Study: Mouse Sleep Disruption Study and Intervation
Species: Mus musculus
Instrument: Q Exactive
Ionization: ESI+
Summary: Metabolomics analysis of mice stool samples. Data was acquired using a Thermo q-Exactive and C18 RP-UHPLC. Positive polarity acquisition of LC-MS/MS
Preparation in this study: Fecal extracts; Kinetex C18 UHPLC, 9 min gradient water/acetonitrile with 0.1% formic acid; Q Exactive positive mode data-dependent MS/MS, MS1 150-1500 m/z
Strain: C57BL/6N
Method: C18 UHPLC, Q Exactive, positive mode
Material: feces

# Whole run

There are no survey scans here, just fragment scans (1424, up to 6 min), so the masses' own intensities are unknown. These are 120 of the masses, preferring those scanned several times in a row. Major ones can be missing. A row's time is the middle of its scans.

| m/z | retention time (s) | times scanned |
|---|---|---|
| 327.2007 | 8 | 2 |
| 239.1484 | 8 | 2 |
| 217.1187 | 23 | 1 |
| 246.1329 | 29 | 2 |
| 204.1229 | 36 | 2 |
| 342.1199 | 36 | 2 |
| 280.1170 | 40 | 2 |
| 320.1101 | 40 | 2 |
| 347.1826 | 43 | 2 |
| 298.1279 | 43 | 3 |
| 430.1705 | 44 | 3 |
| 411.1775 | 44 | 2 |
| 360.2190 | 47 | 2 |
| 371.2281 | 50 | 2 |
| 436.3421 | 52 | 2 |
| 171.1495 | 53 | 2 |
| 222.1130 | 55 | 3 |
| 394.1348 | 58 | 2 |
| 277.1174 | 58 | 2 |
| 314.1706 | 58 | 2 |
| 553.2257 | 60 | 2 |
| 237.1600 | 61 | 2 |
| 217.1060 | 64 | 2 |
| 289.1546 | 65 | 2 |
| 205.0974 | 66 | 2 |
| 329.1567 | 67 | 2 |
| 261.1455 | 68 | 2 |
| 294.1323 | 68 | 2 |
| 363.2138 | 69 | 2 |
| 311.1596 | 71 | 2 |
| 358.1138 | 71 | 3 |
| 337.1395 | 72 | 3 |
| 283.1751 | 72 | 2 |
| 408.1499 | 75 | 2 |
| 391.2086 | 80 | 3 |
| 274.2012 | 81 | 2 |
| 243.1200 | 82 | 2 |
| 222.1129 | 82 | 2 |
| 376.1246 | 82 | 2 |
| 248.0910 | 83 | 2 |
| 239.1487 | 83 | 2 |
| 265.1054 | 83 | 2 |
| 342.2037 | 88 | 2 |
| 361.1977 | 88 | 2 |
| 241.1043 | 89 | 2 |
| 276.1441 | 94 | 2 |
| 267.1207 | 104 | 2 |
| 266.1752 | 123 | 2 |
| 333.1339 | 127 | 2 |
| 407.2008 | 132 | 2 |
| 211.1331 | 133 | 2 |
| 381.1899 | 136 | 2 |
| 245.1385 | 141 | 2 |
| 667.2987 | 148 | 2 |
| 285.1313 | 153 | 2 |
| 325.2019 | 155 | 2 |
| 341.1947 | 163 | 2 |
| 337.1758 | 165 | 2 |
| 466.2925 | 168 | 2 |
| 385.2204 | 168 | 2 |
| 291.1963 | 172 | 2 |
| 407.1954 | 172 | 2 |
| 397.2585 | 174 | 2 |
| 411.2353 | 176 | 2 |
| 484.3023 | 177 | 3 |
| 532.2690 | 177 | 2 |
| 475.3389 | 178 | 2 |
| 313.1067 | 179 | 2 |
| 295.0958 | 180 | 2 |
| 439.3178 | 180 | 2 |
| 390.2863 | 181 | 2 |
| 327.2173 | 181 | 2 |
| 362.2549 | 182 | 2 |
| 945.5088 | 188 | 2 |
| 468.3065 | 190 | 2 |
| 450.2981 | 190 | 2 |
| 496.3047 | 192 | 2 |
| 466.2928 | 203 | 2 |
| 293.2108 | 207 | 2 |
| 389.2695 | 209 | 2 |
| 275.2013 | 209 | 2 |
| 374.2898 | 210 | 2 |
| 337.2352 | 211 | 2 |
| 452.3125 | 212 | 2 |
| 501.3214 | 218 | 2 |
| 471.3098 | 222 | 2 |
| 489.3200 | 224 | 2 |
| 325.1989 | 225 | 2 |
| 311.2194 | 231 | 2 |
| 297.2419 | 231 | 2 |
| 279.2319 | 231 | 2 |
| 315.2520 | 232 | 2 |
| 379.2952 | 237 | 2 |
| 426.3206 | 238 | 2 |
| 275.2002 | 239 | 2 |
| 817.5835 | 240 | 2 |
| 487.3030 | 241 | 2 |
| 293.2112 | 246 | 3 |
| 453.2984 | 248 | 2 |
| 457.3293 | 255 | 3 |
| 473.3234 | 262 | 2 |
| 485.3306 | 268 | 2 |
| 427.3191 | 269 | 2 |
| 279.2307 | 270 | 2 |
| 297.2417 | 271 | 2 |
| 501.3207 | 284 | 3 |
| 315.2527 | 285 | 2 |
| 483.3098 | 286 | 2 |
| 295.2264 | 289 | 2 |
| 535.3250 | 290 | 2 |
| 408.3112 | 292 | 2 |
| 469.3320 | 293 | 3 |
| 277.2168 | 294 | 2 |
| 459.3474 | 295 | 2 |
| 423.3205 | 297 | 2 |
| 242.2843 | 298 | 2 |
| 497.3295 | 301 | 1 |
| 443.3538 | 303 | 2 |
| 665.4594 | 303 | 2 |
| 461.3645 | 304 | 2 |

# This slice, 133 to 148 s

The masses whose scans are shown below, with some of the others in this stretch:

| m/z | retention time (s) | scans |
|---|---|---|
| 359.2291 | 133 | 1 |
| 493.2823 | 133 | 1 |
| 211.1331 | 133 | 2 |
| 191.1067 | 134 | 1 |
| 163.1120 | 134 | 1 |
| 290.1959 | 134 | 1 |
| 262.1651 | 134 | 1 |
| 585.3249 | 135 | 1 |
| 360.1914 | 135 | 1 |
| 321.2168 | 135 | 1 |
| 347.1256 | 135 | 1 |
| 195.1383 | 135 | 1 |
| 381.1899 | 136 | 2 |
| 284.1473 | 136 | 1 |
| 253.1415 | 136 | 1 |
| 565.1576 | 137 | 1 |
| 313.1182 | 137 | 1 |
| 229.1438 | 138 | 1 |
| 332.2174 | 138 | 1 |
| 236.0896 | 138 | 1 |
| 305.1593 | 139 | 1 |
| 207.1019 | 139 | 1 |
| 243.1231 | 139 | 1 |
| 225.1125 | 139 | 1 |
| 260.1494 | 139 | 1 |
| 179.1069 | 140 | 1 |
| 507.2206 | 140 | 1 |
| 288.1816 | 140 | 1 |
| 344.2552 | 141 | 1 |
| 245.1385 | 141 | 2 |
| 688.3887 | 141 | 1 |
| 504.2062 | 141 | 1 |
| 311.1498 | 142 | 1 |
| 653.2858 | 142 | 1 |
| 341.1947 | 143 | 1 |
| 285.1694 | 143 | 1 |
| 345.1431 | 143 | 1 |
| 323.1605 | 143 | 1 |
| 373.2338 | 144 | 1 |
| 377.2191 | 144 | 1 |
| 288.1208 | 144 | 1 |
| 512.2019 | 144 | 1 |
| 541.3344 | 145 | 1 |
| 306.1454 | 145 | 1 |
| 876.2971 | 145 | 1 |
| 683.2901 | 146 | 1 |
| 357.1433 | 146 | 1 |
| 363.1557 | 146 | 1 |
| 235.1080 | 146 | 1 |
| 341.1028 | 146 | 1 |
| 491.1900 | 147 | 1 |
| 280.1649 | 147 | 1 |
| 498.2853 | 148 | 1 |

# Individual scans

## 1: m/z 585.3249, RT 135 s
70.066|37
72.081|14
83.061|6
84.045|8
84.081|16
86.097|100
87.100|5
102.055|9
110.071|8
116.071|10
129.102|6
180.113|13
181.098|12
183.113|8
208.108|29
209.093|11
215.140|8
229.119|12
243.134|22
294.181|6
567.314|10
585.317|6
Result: C26H45N6O9+; most likely C26H44N6O9 as [M+H]+. No structure assigned. Class: Polypeptides.
Ranked candidates for C26H44N6O9 [M+H]+:
  CC(C)CC(NC(=O)C1CCCN1C(=O)C(N)CCC(N)=O)C(=O)NC(CCC(=O)O)C(=O)NC(C(=O)O)C(C)C (in silico) (0.15)
  other (0.85)
Assigned peaks:
  567.314: C26H43N6O8+
  294.181: C15H24N3O3+
  215.140: C10H19N2O3+
  209.093: C10H13N2O3+
  208.108: C10H14N3O2+
  183.113: C9H15N2O2+
  181.098: C9H13N2O2+
  180.113: C9H14N3O+
  129.102: C6H13N2O+
  116.071: C5H10NO2+
  110.071: C5H8N3+
  102.055: C4H8NO2+
  86.097: C5H12N+
  84.081: C5H10N+
  84.045: C4H6NO+
  83.061: C4H7N2+
  72.081: C4H10N+
  70.066: C4H8N+

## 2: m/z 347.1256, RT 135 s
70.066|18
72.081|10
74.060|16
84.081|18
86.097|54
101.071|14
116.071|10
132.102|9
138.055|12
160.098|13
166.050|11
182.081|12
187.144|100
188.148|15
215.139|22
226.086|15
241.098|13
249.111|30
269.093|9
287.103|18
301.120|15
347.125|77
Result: Ion formula probably C17H19N2O6+.
Assigned peaks:
  347.125: C17H19N2O6+ precursor
  301.120: C16H17N2O4+
  287.103: C15H15N2O4+
  269.093: C15H13N2O3+
  241.098: C14H13N2O2+
  226.086: C14H12NO2+
  182.081: C9H12NO3+
  166.050: C8H8NO3+
  160.098: C7H14NO3+
  138.055: C7H8NO2+
  116.071: C5H10NO2+
  101.071: C4H9N2O+
  86.097: C5H12N+
  84.081: C5H10N+
  74.060: C3H8NO+
  72.081: C4H10N+
  70.066: C4H8N+

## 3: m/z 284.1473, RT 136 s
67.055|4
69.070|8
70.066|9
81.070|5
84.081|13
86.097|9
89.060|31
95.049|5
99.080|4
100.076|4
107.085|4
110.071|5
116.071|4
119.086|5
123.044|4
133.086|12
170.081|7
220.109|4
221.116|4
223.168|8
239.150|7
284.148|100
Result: Ion formula probably C12H23NNaO5+. This ion alone may not settle the call.
Assigned peaks:
  284.148: C12H23NNaO5+ precursor
  221.116: C11H18NaO3+
  170.081: C8H12NO3+
  123.044: C7H7O2+
  119.086: C9H11+
  116.071: C5H10NO2+
  107.085: C8H11+
  100.076: C5H10NO+
  99.080: C6H11O+
  95.049: C6H7O+
  89.060: C4H9O2+
  86.097: C5H12N+
  84.081: C5H10N+
  81.070: C6H9+
  70.066: C4H8N+
  69.070: C5H9+
  67.055: C5H7+

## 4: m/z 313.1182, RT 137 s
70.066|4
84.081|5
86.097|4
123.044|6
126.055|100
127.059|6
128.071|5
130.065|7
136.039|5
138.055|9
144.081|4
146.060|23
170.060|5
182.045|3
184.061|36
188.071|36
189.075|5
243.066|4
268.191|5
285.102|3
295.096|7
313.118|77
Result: Tentatively Calipyridone C, Cc1cc(O)cc(=O)n1C(Cc1c[nH]c2ccccc12)C(=O)O (C17H16N2O4, [M+H]+).
Ranked candidates for C17H16N2O4 [M+H]+:
  Calipyridone C, Cc1cc(O)cc(=O)n1C(Cc1c[nH]c2ccccc12)C(=O)O (0.51)
  2-(2,6-dihydroxyanilino)-3-(1H-indol-3-yl)propanoic acid, O=C(O)C(Cc1c[nH]c2ccccc12)Nc1c(O)cccc1O (0.03)
  other (0.46)
Assigned peaks:
  313.118: C17H17N2O4+ precursor
  188.071: C11H10NO2+
  184.061: C8H10NO4+
  170.060: C11H8NO+
  146.060: C9H8NO+
  144.081: C10H10N+
  138.055: C7H8NO2+
  136.039: C7H6NO2+
  130.065: C9H8N+
  128.071: C6H10NO2+
  126.055: C6H8NO2+
  123.044: C7H7O2+
  84.081: C5H10N+
  70.066: C4H8N+

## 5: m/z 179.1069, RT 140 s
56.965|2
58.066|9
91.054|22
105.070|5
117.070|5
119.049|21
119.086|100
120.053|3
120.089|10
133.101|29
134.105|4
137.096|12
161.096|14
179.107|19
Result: C11H15O2+; most likely C11H14O2 as [M+H]+. No structure assigned.
Assigned peaks:
  179.107: C11H15O2+ precursor
  161.096: C11H13O+
  137.096: C9H13O+
  119.086: C9H11+
  119.049: C8H7O+
  117.070: C9H9+
  105.070: C8H9+
  91.054: C7H7+

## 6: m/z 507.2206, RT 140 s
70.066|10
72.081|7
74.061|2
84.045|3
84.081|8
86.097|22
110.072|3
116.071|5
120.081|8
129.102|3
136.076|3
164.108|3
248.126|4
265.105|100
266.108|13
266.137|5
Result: Small ions: 120.081 C8H10N+, 86.097 C5H12N+, 84.081 C5H10N+, 72.081 C4H10N+, 70.066 C4H8N+. Commonly read as 86.097 (leucine or isoleucine immonium), though other structures fit. Tentative formulas, best first: C21H35N2O12+, score 0.10. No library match.

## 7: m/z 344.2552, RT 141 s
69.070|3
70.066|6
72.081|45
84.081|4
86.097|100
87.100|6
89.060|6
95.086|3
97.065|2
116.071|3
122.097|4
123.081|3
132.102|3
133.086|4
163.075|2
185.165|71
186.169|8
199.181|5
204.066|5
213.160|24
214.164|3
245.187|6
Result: C17H34N3O4+; most likely C17H33N3O4 as [M+H]+. No structure assigned. Class: Polypeptides.
Ranked candidates for C17H33N3O4 [M+H]+:
  Val-Ile-Ile, CCC(C)C(NC(=O)C(NC(=O)C(N)C(C)C)C(C)CC)C(=O)O (0.06)
  Val-Ile-Leu, CCC(C)C(NC(=O)C(N)C(C)C)C(=O)NC(CC(C)C)C(=O)O (0.04)
  Val-Leu-Ile, CCC(C)C(NC(=O)C(CC(C)C)NC(=O)C(N)C(C)C)C(=O)O (0.03)
  other (0.87)
Assigned peaks:
  245.187: C12H25N2O3+
  213.160: C11H21N2O2+
  199.181: C11H23N2O+
  185.165: C10H21N2O+
  86.097: C5H12N+
  84.081: C5H10N+
  72.081: C4H10N+
  70.066: C4H8N+

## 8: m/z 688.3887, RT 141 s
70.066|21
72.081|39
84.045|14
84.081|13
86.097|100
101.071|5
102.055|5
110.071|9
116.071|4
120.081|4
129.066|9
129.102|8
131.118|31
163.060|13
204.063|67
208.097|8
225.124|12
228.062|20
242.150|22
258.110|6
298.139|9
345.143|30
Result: C30H54N7O11+; most likely C30H53N7O11 as [M+H]+. No structure assigned. A better scan would help confirm this.
Assigned peaks:
  298.139: C13H20N3O5+
  258.110: C11H12N7O+
  242.150: C11H20N3O3+
  225.124: C11H17N2O3+
  208.097: C11H14NO3+
  204.063: C7H6N7O+
  163.060: C6H11O5+
  131.118: C6H15N2O+
  129.102: C6H13N2O+
  129.066: C5H9N2O2+
  120.081: C8H10N+
  116.071: C5H10NO2+
  110.071: C5H8N3+
  102.055: C4H8NO2+
  101.071: C4H9N2O+
  86.097: C5H12N+
  84.081: C5H10N+
  84.045: C4H6NO+
  72.081: C4H10N+
  70.066: C4H8N+

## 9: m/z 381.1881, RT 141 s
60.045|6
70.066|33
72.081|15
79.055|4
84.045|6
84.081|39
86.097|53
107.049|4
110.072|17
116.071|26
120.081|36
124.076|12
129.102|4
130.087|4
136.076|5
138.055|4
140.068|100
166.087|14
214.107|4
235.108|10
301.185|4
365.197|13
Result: Small ions: 124.076 C7H10NO+, 120.081 C8H10N+, 116.071 C5H10NO2+, 86.097 C5H12N+, 84.081 C5H10N+, 84.045 C4H6NO+, 72.081 C4H10N+, 70.066 C4H8N+, 60.045 C2H6NO+. Commonly read as 120.081 (phenylalanine immonium), 86.097 (leucine or isoleucine immonium), 84.081 (lysine or pipecolate immonium), though other structures fit. No formula scored well. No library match.

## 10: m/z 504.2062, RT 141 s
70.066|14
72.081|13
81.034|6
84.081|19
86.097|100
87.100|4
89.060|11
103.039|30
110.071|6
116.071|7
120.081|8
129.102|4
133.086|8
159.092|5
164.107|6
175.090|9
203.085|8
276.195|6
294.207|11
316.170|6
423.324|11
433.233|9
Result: Small ions: 120.081 C8H10N+, 116.071 C5H10NO2+, 103.039 C4H7O3+, 89.060 C4H9O2+, 86.097 C5H12N+, 84.081 C5H10N+, 81.034 C5H5O+, 72.081 C4H10N+, 70.066 C4H8N+. Commonly read as 86.097 (leucine or isoleucine immonium), 84.081 (lysine or pipecolate immonium), though other structures fit. No formula scored well. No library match.

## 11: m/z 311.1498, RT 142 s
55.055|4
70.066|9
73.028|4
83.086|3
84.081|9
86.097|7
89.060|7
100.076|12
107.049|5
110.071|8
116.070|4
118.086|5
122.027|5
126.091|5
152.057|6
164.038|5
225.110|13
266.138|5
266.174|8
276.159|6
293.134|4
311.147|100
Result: Small ions: 118.086 C5H12NO2+, 116.070 C5H10NO2+, 89.060 C4H9O2+, 86.097 C5H12N+, 84.081 C5H10N+, 83.086 C6H11+, 73.028 C3H5O2+, 70.066 C4H8N+, 55.055 C4H7+. Commonly read as 89.060 (polyethylene glycol unit), 86.097 (leucine or isoleucine immonium), 84.081 (lysine or pipecolate immonium), though other structures fit. No formula scored well. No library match.

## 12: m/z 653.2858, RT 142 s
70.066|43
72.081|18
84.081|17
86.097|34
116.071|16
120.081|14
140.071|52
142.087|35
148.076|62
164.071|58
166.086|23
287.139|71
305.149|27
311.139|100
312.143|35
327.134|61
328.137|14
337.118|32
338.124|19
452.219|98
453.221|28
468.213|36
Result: Small ions: 142.087 C7H12NO2+, 140.071 C7H10NO2+, 120.081 C8H10N+, 116.071 C5H10NO2+, 86.097 C5H12N+, 84.081 C5H10N+, 72.081 C4H10N+, 70.066 C4H8N+. Commonly read as 86.097 (leucine or isoleucine immonium), 84.081 (lysine or pipecolate immonium), 70.066 (proline immonium), though other structures fit. No formula scored well. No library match.

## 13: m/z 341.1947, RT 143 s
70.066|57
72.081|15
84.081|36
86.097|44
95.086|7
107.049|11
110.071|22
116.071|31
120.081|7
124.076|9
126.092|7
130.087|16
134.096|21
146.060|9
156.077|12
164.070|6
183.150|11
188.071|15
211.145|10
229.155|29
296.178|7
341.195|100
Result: Small ions: 134.096 C9H12N+, 130.087 C6H12NO2+, 120.081 C8H10N+, 116.071 C5H10NO2+, 95.086 C7H11+, 86.097 C5H12N+, 84.081 C5H10N+, 72.081 C4H10N+, 70.066 C4H8N+. Commonly read as 86.097 (leucine or isoleucine immonium), 84.081 (lysine or pipecolate immonium), 70.066 (proline immonium), though other structures fit. No formula scored well. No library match.

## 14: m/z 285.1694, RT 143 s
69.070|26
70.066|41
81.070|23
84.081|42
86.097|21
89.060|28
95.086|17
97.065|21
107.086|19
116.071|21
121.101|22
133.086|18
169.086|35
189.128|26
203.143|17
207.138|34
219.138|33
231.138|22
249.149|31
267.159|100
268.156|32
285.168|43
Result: Precursor loses H2O to 267.159, 2 H2O to 249.149, 3 H2O to 231.138. Small ions: 107.086 C8H11+, 95.086 C7H11+, 89.060 C4H9O2+, 86.097 C5H12N+, 84.081 C5H10N+, 81.070 C6H9+, 70.066 C4H8N+, 69.070 C5H9+. Commonly read as 89.060 (polyethylene glycol unit), 86.097 (leucine or isoleucine immonium), 84.081 (lysine or pipecolate immonium), though other structures fit. No formula scored well. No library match.

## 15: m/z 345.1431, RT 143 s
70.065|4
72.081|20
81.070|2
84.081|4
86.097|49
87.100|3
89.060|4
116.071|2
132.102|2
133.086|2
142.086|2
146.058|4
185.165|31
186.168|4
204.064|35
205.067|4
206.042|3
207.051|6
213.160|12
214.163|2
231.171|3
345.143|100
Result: Ion formula probably C18H21N2O5+. This ion alone may not settle the call.

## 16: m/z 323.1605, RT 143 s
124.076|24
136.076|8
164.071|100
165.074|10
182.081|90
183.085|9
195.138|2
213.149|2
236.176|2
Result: Ion formula probably C16H23N2O5+.
Assigned peaks:
  182.081: C9H12NO3+
  164.071: C9H10NO2+
  136.076: C8H10NO+
  124.076: C7H10NO+

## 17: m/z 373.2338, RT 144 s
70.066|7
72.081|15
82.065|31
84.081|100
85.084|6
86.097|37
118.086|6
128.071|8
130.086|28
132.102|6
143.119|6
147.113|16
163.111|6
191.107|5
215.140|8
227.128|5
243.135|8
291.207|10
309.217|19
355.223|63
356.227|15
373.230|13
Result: Ion formula probably C18H33N2O6+.
Assigned peaks:
  373.230: C18H33N2O6+ precursor
  355.223: C18H31N2O5+
  309.217: C17H29N2O3+
  291.207: C17H27N2O2+
  243.135: C11H19N2O4+
  227.128: C12H19O4+
  215.140: C10H19N2O3+
  191.107: C12H15O2+
  163.111: C11H15O+
  147.113: C6H15N2O2+
  143.119: C7H15N2O+
  132.102: C6H14NO2+
  130.086: C6H12NO2+
  128.071: C6H10NO2+
  118.086: C5H12NO2+
  86.097: C5H12N+
  84.081: C5H10N+
  82.065: C5H8N+
  72.081: C4H10N+
  70.066: C4H8N+

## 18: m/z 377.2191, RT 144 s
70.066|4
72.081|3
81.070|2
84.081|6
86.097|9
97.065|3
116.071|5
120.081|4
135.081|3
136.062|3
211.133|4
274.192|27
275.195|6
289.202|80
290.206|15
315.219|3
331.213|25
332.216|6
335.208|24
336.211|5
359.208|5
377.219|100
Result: Precursor loses C2H2O to 335.208, CH2O2 to 331.213. Tentative formulas, best first: C19H29N4O4+, score 0.61. If right, neutral C19H28N4O4, [M+H]+. If C19H29N4O4+: assigned ions: 359.208 C19H27N4O3+, 335.208 C17H27N4O3+, 331.213 C18H27N4O2+, 289.202 C16H25N4O+, 274.192 C16H24N3O+, 211.133 C12H19O3+, 120.081 C8H10N+, 116.071 C5H10NO2+, 86.097 C5H12N+, 84.081 C5H10N+, 70.066 C4H8N+. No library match.

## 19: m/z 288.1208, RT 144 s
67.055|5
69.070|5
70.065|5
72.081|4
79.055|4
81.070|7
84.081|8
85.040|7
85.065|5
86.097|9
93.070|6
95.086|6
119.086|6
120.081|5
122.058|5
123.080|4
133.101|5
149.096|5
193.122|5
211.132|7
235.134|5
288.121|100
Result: Ion formula probably C14H19NNaO4+.
Assigned peaks:
  288.121: C14H19NNaO4+ precursor
  235.134: C14H19O3+
  211.132: C12H19O3+
  193.122: C12H17O2+
  149.096: C10H13O+
  123.080: C8H11O+
  122.058: C5H9NNaO+
  120.081: C8H10N+
  119.086: C9H11+
  95.086: C7H11+
  93.070: C7H9+
  86.097: C5H12N+
  85.065: C5H9O+
  84.081: C5H10N+
  81.070: C6H9+
  79.055: C6H7+
  72.081: C4H10N+
  70.065: C4H8N+
  69.070: C5H9+
  67.055: C5H7+

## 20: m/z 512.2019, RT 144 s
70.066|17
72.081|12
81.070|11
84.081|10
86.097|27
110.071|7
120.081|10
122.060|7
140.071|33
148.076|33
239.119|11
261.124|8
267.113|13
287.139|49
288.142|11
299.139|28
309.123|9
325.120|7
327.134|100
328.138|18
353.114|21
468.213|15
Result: Ion formula probably C26H30N3O8+.
Assigned peaks:
  468.213: C25H30N3O6+
  353.114: C19H17N2O5+
  327.134: C18H19N2O4+
  325.120: C18H17N2O4+
  309.123: C18H17N2O3+
  299.139: C17H19N2O3+
  287.139: C16H19N2O3+
  267.113: C16H15N2O2+
  261.124: C14H17N2O3+
  239.119: C15H15N2O+
  148.076: C9H10NO+
  140.071: C7H10NO2+
  122.060: C7H8NO+
  120.081: C8H10N+
  110.071: C5H8N3+
  86.097: C5H12N+
  84.081: C5H10N+
  81.070: C6H9+
  72.081: C4H10N+
  70.066: C4H8N+

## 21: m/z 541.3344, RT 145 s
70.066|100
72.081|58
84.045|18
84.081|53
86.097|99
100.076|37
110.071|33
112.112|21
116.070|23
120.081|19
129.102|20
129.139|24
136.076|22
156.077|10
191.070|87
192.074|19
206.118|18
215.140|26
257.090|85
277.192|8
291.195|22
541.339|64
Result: Ion formula probably C30H45N4O5+.
Assigned peaks:
  541.339: C30H45N4O5+ precursor
  291.195: C18H27O3+
  277.192: C16H25N2O2+
  215.140: C10H19N2O3+
  206.118: C12H16NO2+
  191.070: C11H11O3+
  156.077: C6H10N3O2+
  136.076: C8H10NO+
  129.139: C7H17N2+
  129.102: C6H13N2O+
  120.081: C8H10N+
  116.070: C5H10NO2+
  112.112: C7H14N+
  110.071: C5H8N3+
  100.076: C5H10NO+
  86.097: C5H12N+
  84.081: C5H10N+
  84.045: C4H6NO+
  72.081: C4H10N+
  70.066: C4H8N+

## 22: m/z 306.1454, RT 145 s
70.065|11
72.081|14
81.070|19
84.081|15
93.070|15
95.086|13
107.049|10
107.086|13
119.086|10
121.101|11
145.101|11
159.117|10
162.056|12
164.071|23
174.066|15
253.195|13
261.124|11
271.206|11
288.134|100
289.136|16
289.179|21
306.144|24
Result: Level 4: C15H19N3O4 | [M+H]+.
Assigned peaks:
  306.144: C15H20N3O4+ precursor
  288.134: C15H18N3O3+
  261.124: C14H17N2O3+
  174.066: C9H8N3O+
  164.071: C9H10NO2+
  162.056: C9H8NO2+
  159.117: C12H15+
  145.101: C11H13+
  119.086: C9H11+
  107.086: C8H11+
  107.049: C7H7O+
  95.086: C7H11+
  93.070: C7H9+
  84.081: C5H10N+
  81.070: C6H9+
  72.081: C4H10N+
  70.065: C4H8N+

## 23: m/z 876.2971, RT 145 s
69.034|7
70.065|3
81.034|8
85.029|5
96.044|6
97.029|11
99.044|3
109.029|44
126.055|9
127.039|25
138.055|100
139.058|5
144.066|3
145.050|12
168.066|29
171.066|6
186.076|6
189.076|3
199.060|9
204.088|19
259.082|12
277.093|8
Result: Ion formula probably C34H54NO25+.
Assigned peaks:
  277.093: C11H17O8+
  259.082: C11H15O7+
  204.088: C8H14NO5+
  199.060: C9H11O5+
  186.076: C8H12NO4+
  171.066: C8H11O4+
  168.066: C8H10NO3+
  145.050: C6H9O4+
  138.055: C7H8NO2+
  127.039: C6H7O3+
  126.055: C6H8NO2+
  109.029: C6H5O2+
  97.029: C5H5O2+
  96.044: C5H6NO+
  85.029: C4H5O2+
  81.034: C5H5O+
  69.034: C4H5O+

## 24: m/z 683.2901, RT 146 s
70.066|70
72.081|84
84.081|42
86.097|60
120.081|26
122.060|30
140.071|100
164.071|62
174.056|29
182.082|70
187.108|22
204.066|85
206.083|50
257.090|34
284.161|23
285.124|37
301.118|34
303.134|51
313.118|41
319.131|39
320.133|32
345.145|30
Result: Small ions: 120.081 C8H10N+, 86.097 C5H12N+, 84.081 C5H10N+, 72.081 C4H10N+, 70.066 C4H8N+. Commonly read as 120.081 (phenylalanine immonium), 86.097 (leucine or isoleucine immonium), 84.081 (lysine or pipecolate immonium), though other structures fit. No formula scored well. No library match.

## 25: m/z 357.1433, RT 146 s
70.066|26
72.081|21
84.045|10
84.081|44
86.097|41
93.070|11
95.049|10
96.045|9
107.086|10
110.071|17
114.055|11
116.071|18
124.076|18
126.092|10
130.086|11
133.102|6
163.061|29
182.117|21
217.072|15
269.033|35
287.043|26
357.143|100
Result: Small ions: 116.071 C5H10NO2+, 114.055 C5H8NO2+, 107.086 C8H11+, 93.070 C7H9+, 86.097 C5H12N+, 84.081 C5H10N+, 84.045 C4H6NO+, 72.081 C4H10N+, 70.066 C4H8N+. Commonly read as 86.097 (leucine or isoleucine immonium), 84.081 (lysine or pipecolate immonium), 84.045 (glutamate or glutamine fragment), though other structures fit. No formula scored well. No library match.

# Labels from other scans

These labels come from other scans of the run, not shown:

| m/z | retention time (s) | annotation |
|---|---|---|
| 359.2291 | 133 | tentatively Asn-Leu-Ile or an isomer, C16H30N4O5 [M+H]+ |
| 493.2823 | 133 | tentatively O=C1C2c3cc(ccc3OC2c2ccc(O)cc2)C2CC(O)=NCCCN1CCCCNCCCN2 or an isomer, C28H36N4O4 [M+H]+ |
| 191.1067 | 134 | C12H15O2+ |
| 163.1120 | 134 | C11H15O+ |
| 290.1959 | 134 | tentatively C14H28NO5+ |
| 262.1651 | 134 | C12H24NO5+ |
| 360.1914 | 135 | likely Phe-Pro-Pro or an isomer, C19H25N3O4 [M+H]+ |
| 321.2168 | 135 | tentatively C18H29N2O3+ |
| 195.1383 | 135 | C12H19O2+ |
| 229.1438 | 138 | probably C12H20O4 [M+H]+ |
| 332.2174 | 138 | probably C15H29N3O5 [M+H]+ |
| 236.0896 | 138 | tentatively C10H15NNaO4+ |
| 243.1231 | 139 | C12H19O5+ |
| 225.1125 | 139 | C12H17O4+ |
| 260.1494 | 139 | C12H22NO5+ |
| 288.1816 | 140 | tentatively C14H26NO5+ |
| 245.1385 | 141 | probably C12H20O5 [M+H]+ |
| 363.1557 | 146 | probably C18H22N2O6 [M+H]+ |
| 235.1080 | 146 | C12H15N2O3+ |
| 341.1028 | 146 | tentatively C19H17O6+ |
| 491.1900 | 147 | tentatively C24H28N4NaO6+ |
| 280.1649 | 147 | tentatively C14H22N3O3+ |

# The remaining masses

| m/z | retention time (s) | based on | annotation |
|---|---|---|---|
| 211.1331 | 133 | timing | probably [M+H-H2O]+ of the molecule that gives 229.1438 (C12H20O4) |
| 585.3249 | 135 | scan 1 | probably C26H44N6O9 [M+H]+ |
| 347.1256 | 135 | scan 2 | tentatively C17H19N2O6+ |
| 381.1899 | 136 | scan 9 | no label |
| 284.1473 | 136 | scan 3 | tentatively C12H23NNaO5+ |
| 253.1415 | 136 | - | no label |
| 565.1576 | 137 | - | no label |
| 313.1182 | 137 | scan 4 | tentatively Calipyridone C, C17H16N2O4 [M+H]+ |
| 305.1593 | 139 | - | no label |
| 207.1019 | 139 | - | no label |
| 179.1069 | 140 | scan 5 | probably C11H14O2 [M+H]+ |
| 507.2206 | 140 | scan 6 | no label |
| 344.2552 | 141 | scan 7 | probably C17H33N3O4 [M+H]+ |
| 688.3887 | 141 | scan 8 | probably C30H53N7O11 [M+H]+ |
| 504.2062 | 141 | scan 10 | no label |
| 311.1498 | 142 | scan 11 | no label |
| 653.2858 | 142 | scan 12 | no label |
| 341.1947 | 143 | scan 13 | no label |
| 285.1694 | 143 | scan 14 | no label |
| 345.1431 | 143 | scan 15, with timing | probably [M+H-H2O]+ of the molecule that gives 363.1557 (C18H22N2O6) |
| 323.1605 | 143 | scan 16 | tentatively C16H23N2O5+ |
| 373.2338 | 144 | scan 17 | tentatively C18H33N2O6+ |
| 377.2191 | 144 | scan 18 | no label |
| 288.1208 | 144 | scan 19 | tentatively C14H19NNaO4+ |
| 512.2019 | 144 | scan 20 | tentatively C26H30N3O8+ |
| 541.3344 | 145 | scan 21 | tentatively C30H45N4O5+ |
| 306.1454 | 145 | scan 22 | probably C15H19N3O4 [M+H]+ |
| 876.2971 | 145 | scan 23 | tentatively C34H54NO25+ |
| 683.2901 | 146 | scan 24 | no label |
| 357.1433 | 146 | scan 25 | no label |
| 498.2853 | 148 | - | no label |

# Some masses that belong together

- At 138 s, 2 masses probably come from one molecule, C12H20O4: 229.1438 [M+H]+ and 211.1331 [M+H-H2O]+.
- At 146 s, 2 masses probably come from one molecule, C18H22N2O6: 363.1557 [M+H]+ and 345.1431 [M+H-H2O]+.